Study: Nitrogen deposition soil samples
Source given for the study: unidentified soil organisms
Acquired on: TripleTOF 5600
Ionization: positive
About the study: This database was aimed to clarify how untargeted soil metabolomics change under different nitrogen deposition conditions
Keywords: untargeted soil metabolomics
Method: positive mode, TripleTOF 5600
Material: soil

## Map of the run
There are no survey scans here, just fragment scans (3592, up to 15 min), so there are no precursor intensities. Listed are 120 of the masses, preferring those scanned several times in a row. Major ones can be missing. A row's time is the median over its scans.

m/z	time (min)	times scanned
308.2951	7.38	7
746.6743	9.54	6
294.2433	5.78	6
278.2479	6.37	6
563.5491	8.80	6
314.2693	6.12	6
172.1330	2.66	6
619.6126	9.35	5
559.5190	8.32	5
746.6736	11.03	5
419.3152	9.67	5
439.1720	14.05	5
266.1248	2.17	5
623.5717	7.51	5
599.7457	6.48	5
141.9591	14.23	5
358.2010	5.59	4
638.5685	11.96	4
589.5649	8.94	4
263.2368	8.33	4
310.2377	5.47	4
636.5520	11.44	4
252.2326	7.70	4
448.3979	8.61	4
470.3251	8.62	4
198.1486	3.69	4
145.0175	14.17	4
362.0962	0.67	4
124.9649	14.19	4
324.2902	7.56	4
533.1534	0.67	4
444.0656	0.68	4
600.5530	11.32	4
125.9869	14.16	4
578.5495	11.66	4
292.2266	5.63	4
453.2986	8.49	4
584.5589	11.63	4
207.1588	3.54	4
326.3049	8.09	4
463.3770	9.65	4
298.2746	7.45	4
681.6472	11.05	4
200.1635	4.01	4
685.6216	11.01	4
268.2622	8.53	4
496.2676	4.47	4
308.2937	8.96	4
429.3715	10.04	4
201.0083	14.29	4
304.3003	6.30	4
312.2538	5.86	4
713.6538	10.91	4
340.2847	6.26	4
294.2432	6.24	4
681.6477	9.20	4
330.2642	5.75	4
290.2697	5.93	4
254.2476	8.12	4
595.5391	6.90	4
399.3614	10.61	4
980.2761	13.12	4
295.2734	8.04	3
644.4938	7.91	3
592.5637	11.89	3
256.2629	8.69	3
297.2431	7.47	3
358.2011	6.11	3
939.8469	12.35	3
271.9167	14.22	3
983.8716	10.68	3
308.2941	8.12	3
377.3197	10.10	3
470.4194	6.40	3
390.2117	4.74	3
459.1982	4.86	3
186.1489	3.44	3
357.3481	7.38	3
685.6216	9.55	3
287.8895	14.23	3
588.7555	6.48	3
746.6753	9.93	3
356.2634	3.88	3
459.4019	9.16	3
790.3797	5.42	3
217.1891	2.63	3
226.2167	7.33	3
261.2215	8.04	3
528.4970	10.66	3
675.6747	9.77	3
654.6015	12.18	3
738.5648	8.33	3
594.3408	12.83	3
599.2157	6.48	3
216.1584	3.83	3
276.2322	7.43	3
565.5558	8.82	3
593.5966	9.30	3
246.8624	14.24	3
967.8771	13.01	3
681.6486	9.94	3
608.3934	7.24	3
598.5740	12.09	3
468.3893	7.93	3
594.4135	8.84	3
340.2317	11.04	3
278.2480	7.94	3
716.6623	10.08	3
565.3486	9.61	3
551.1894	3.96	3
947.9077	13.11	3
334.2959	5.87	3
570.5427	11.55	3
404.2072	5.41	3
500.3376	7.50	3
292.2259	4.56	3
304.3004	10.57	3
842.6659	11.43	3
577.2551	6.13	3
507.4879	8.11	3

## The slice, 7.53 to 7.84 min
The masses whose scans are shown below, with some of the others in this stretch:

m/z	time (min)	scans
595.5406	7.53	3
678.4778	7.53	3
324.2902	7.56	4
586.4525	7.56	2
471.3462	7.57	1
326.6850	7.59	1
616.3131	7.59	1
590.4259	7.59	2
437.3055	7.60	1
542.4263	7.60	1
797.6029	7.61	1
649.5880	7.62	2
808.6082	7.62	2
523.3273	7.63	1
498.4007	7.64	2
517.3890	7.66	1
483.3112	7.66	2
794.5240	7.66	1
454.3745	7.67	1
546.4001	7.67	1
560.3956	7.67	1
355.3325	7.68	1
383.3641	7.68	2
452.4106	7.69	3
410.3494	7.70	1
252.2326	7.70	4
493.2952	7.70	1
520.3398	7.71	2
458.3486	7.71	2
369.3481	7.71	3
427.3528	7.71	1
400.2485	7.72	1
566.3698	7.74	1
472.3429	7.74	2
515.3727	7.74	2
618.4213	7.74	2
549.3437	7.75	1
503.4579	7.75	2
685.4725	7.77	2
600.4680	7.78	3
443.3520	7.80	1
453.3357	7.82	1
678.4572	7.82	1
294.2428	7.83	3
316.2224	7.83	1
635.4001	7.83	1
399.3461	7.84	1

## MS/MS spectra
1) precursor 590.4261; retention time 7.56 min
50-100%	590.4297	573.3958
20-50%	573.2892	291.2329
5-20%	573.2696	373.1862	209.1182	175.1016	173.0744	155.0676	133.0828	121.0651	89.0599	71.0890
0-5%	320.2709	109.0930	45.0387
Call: C31H60NO9+; most likely C31H56O9 as [M+NH4]+. No structure assigned. A better scan would help confirm this.
Peak assignments:
  121.0651 = C8H9O+
  209.1182 = C12H17O3+
  291.2329 = C19H31O2+
  573.3958 = C31H57O9+ (loss of NH3)
  590.4297 = C31H60NO9+ (precursor)
Possible structures for C31H56O9 [M+NH4]+ (probability):
  CCCCCCC(C)(C)c1ccc(OCCOCCOCCOCCOCCOCCOCCOCCO)cc1 (0.13)
  CCCCCCCCCc1ccc(OCCOCCOCCOCCOCCOCCOCCOCCO)cc1 (0.13)
  other (0.74)

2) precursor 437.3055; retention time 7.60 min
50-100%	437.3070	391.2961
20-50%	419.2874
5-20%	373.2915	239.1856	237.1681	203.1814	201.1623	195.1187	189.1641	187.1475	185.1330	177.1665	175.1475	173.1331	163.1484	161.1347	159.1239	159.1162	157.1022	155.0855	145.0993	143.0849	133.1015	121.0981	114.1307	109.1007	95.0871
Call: The ion is C29H41O3+.
Peak assignments:
  95.0871 = C7H11+
  109.1007 = C8H13+
  133.1015 = C10H13+
  143.0849 = C11H11+
  155.0855 = C12H11+
  157.1022 = C12H13+
  159.1162 = C12H15+
  163.1484 = C12H19+
  173.1331 = C13H17+
  175.1475 = C13H19+
  185.1330 = C14H17+
  187.1475 = C14H19+
  189.1641 = C14H21+
  195.1187 = C15H15+
  201.1623 = C15H21+
  203.1814 = C15H23+
  373.2915 = C28H37+ (loss of CH2O2 + H2O)
  391.2961 = C28H39O+ (loss of CH2O2)
  437.3070 = C29H41O3+ (precursor)

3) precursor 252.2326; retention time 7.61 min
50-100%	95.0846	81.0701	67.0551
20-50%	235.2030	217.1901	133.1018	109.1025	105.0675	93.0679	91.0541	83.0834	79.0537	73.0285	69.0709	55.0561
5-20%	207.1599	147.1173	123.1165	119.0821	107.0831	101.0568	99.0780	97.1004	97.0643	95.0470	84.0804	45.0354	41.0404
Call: Tentatively the lipid FA 16:2 amide (C16H29NO, [M+H]+).
Peak assignments:
  67.0551 = C5H7+
  69.0709 = C5H9+
  79.0537 = C6H7+
  81.0701 = C6H9+
  84.0804 = C5H10N+
  91.0541 = C7H7+
  95.0846 = C7H11+
  97.0643 = C6H9O+
  97.1004 = C7H13+
  109.1025 = C8H13+
  123.1165 = C9H15+
  133.1018 = C10H13+

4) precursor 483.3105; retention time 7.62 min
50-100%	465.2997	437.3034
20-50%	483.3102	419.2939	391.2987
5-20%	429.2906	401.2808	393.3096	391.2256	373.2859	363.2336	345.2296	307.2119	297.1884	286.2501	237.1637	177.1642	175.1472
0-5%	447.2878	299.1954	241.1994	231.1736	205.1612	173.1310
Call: Mass differences fit H2O to 465.2997, CH2O2 to 437.3034, CH2O2 + H2O to 419.2939. Formula: undetermined. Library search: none.

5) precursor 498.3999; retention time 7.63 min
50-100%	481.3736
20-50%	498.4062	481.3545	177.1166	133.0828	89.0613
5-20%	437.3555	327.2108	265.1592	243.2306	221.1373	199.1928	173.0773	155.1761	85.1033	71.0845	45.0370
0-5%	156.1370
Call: The ion is C25H56NO8+. Likely class: Organooxygen compounds.
Peak assignments:
  71.0845 = C5H11+
  89.0613 = C4H9O2+
  156.1370 = C9H18NO+
  221.1373 = C10H21O5+
  243.2306 = C15H31O2+
  481.3736 = C25H53O8+ (loss of NH3)
  498.4062 = C25H56NO8+ (precursor)

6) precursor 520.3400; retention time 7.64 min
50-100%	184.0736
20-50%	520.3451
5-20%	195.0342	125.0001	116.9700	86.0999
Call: [M+H]+ of C26H50NO7P. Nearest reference: LPC 18:2; the fit is partial. (lysophosphatidylcholine).
Peak assignments:
  125.0001 = C2H6O4P+
  184.0736 = C5H15NO4P+
  520.3451 = C26H51NO7P+ (precursor)

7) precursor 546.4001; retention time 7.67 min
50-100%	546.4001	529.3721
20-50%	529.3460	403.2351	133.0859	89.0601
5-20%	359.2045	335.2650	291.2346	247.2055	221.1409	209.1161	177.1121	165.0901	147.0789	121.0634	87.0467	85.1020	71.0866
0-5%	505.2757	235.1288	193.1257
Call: C29H56NO8+; most likely C29H52O8 as [M+NH4]+. No structure assigned. Likely class: Benzene and substituted derivatives.
Peak assignments:
  71.0866 = C5H11+
  85.1020 = C6H13+
  121.0634 = C8H9O+
  165.0901 = C10H13O2+
  209.1161 = C12H17O3+
  247.2055 = C17H27O+
  291.2346 = C19H31O2+
  359.2045 = C18H31O7+
  403.2351 = C20H35O8+
  529.3721 = C29H53O8+ (loss of NH3)
  546.4001 = C29H56NO8+ (precursor)
Possible structures for C29H52O8 [M+NH4]+ (probability):
  CCCCCCC(C)(C)c1ccc(OCCOCCOCCOCCOCCOCCOCCO)cc1 (0.31)
  CCCCCCCCCc1ccc(OCCOCCOCCOCCOCCOCCOCCO)cc1 (0.15)
  CCC(C)CCC(CC)c1ccc(OCCOCCOCCOCCOCCOCCOCCO)cc1 (0.05)
  CC(C)CCCCCCc1ccc(OCCOCCOCCOCCOCCOCCOCCO)cc1 (0.04)
  other (0.45)

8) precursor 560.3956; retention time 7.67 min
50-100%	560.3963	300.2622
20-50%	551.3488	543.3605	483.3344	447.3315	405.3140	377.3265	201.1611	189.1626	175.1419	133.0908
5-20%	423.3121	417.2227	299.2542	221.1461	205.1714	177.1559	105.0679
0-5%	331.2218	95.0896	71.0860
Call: Ion formula probably C33H54NO6+. This ion alone may not settle the call.

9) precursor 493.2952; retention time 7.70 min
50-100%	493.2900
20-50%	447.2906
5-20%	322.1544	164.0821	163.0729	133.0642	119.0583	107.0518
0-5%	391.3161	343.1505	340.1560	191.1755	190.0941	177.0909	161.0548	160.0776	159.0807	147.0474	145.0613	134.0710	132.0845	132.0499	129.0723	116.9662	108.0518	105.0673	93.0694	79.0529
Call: Mass differences fit CH2O2 to 447.2906. Formula: undetermined. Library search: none.

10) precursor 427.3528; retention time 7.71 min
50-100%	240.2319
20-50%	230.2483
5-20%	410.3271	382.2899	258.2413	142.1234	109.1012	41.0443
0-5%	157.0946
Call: Ion formula probably C24H47N2O4+.
Peak assignments:
  109.1012 = C8H13+
  142.1234 = C8H16NO+
  230.2483 = C14H32NO+
  240.2319 = C15H30NO+
  258.2413 = C15H32NO2+
  410.3271 = C24H44NO4+ (loss of NH3)

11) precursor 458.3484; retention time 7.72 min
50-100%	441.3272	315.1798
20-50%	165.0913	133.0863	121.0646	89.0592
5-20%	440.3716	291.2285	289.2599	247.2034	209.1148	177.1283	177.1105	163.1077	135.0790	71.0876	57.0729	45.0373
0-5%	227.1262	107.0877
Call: The ion is C25H48NO6+. Likely class: Benzene and substituted derivatives.
Peak assignments:
  121.0646 = C8H9O+
  135.0790 = C9H11O+
  165.0913 = C10H13O2+
  177.1283 = C12H17O+
  227.1262 = C12H19O4+
  247.2034 = C17H27O+
  315.1798 = C16H27O6+

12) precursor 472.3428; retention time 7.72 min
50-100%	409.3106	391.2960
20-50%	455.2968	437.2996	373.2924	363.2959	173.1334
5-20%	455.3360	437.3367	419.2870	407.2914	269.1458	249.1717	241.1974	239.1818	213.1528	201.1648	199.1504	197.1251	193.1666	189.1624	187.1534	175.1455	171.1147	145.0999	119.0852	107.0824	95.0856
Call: Ion formula probably C29H46NO4+.
Peak assignments:
  95.0856 = C7H11+
  119.0852 = C9H11+
  145.0999 = C11H13+
  173.1334 = C13H17+
  189.1624 = C14H21+
  201.1648 = C15H21+
  241.1974 = C18H25+
  373.2924 = C28H37+
  391.2960 = C28H39O+
  407.2914 = C28H39O2+
  409.3106 = C28H41O2+ (loss of CH5NO2)

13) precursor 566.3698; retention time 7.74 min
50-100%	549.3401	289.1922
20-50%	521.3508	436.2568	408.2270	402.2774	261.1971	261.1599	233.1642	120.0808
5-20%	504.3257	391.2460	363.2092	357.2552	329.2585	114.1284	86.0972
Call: The ion is C32H48N5O4+. Likely class: Carboxylic acids and derivatives.
Peak assignments:
  86.0972 = C5H12N+
  114.1284 = C7H16N+
  120.0808 = C8H10N+
  233.1642 = C14H21N2O+
  261.1599 = C15H21N2O2+
  261.1971 = C16H25N2O+
  289.1922 = C17H25N2O2+
  329.2585 = C21H33N2O+
  363.2092 = C23H27N2O2+
  408.2270 = C24H30N3O3+
  436.2568 = C26H34N3O3+
  504.3257 = C31H42N3O3+ (loss of CH6N2O)
  521.3508 = C31H45N4O3+ (loss of CH3NO)
  549.3401 = C32H45N4O4+ (loss of NH3)

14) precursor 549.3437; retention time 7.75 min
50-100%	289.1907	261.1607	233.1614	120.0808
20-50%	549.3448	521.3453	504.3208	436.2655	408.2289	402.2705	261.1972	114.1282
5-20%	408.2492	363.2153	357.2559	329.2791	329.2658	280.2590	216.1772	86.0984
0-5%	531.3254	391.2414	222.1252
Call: C32H45N4O4+; most likely C32H44N4O4 as [M+H]+. No structure assigned. Likely class: Carboxylic acids and derivatives.
Peak assignments:
  114.1282 = C7H16N+
  120.0808 = C8H10N+
  233.1614 = C9H21N4O3+
  261.1607 = C15H21N2O2+
  261.1972 = C16H25N2O+
  289.1907 = C17H25N2O2+
  329.2658 = C19H37O4+
  329.2791 = C18H37N2O3+
  436.2655 = C31H34NO+
  504.3208 = C31H42N3O3+ (loss of CH3NO)
  521.3453 = C31H45N4O3+ (loss of CO)
  549.3448 = C32H45N4O4+ (precursor)

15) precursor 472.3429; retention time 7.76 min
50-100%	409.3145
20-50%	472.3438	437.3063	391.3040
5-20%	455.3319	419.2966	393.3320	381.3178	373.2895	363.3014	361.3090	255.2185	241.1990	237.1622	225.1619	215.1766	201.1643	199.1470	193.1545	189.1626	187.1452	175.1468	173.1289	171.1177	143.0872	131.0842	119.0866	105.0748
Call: Ion formula probably C29H46NO4+. Much of the strong signal is not assigned to this ion.

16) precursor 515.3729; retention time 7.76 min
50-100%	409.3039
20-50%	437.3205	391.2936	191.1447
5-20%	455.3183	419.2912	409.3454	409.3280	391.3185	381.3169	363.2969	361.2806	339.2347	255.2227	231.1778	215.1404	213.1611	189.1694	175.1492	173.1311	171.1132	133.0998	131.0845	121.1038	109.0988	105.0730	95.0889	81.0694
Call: Ion formula probably C32H51O5+.

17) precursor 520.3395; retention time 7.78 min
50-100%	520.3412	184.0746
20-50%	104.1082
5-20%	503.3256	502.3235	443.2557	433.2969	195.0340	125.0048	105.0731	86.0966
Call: [M+H]+ of LPC 18:2, C26H50NO7P (rule-based lipid annotation).
Peak assignments:
  86.0966 = C5H12N+
  104.1082 = C5H14NO+
  443.2557 = C23H40O6P+
  520.3412 = C26H51NO7P+ (precursor)

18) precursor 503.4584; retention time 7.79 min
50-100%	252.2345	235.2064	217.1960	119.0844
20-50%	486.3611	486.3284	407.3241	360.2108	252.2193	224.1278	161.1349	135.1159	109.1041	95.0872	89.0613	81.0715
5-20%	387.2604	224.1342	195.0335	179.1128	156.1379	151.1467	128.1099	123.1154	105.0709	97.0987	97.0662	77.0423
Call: Comes out with scan 3, and together they fit one molecule, C16H29NO, as [M+H]+ there and [2M+H]+ here. So this ion is probably C32H59N2O2+.
Peak assignments:
  97.0662 = C6H9O+
  105.0709 = C8H9+
  119.0844 = C9H11+
  123.1154 = C9H15+
  135.1159 = C10H15+
  151.1467 = C11H19+
  156.1379 = C9H18NO+
  217.1960 = C16H25+
  235.2064 = C16H27O+
  252.2345 = C16H30NO+

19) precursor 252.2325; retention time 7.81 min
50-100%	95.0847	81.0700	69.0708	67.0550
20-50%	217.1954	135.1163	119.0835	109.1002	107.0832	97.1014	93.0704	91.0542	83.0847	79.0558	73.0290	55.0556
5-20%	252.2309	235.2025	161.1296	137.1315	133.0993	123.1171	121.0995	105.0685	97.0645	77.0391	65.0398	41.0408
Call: Tentatively the lipid FA 16:2 amide (C16H29NO, [M+H]+).
Peak assignments:
  55.0556 = C4H7+
  65.0398 = C5H5+
  67.0550 = C5H7+
  69.0708 = C5H9+
  77.0391 = C6H5+
  81.0700 = C6H9+
  83.0847 = C6H11+
  91.0542 = C7H7+
  93.0704 = C7H9+
  95.0847 = C7H11+
  97.0645 = C6H9O+
  97.1014 = C7H13+
  105.0685 = C8H9+
  109.1002 = C8H13+
  123.1171 = C9H15+
  135.1163 = C10H15+
  137.1315 = C10H17+
  217.1954 = C16H25+ (loss of H2O + NH3)
  252.2309 = C16H30NO+ (precursor)

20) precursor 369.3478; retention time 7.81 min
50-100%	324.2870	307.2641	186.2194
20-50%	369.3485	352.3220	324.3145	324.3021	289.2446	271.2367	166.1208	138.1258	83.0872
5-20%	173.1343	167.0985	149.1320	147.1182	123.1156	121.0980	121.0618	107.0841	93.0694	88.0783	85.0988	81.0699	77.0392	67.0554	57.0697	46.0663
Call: The ion is C22H45N2O2+. This ion alone may not settle the call.
Peak assignments:
  46.0663 = C2H8N+
  57.0697 = C4H9+
  67.0554 = C5H7+
  77.0392 = C6H5+
  81.0699 = C6H9+
  93.0694 = C7H9+
  107.0841 = C8H11+
  121.0980 = C4H13N2O2+
  123.1156 = C9H15+
  147.1182 = C11H15+
  149.1320 = C11H17+
  271.2367 = C15H31N2O2+ (loss of C7H14)
  324.2870 = C20H38NO2+ (loss of C2H7N)
  352.3220 = C22H42NO2+ (loss of NH3)
  369.3485 = C22H45N2O2+ (precursor)

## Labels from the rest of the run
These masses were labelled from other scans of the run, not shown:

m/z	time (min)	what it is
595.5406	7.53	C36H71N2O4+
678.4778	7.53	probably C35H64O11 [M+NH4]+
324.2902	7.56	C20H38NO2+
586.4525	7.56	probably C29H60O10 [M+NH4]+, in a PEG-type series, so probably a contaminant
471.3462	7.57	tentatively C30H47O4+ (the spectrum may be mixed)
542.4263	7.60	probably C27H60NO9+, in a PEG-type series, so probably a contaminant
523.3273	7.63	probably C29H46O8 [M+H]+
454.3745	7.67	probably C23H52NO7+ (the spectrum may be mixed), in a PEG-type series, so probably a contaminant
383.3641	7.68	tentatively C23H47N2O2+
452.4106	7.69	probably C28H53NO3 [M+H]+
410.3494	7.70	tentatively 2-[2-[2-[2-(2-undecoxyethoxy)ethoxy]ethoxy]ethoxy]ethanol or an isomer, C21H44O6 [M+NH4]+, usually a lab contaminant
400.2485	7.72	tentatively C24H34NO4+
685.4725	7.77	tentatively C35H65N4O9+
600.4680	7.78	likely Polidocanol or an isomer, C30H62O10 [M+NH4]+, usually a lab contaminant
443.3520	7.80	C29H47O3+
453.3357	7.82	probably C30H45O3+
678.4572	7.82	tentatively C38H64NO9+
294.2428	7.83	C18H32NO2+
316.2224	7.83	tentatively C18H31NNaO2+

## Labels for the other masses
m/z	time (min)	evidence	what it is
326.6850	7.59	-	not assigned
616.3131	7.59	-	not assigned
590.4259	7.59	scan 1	probably C31H56O9 [M+NH4]+
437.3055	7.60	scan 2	C29H41O3+
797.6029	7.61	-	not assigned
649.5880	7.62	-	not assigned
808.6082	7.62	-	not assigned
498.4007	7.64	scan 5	C25H56NO8+, in a PEG-type series, so probably a contaminant
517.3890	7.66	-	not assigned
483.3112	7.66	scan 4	not assigned
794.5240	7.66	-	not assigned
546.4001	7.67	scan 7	probably C29H52O8 [M+NH4]+
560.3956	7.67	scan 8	tentatively C33H54NO6+
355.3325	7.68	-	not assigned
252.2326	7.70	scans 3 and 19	tentatively FA 16:2 amide, C16H29NO [M+H]+
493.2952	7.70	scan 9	not assigned
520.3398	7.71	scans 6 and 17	LPC 18:2, C26H50NO7P [M+H]+
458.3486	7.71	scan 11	C25H48NO6+
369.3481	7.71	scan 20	probably C22H45N2O2+
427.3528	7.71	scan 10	tentatively C24H47N2O4+
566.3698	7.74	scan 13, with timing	probably [M+NH4]+ of the molecule that gives 549.3437 (C32H44N4O4)
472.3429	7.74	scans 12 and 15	tentatively C29H46NO4+
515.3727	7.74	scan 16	tentatively C32H51O5+
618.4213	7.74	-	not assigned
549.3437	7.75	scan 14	probably C32H44N4O4 [M+H]+
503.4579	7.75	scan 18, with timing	probably [2M+H]+ of the molecule that gives 252.2326 (tentatively FA 16:2 amide)
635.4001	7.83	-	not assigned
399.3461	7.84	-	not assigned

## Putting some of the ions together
- At 7.70 min, 2 masses probably come from one molecule, tentatively FA 16:2 amide (C16H29NO): 252.2326 [M+H]+ and 503.4579 [2M+H]+.
- At 7.75 min, 2 masses probably come from one molecule, C32H44N4O4: 549.3437 [M+H]+ and 566.3698 [M+NH4]+.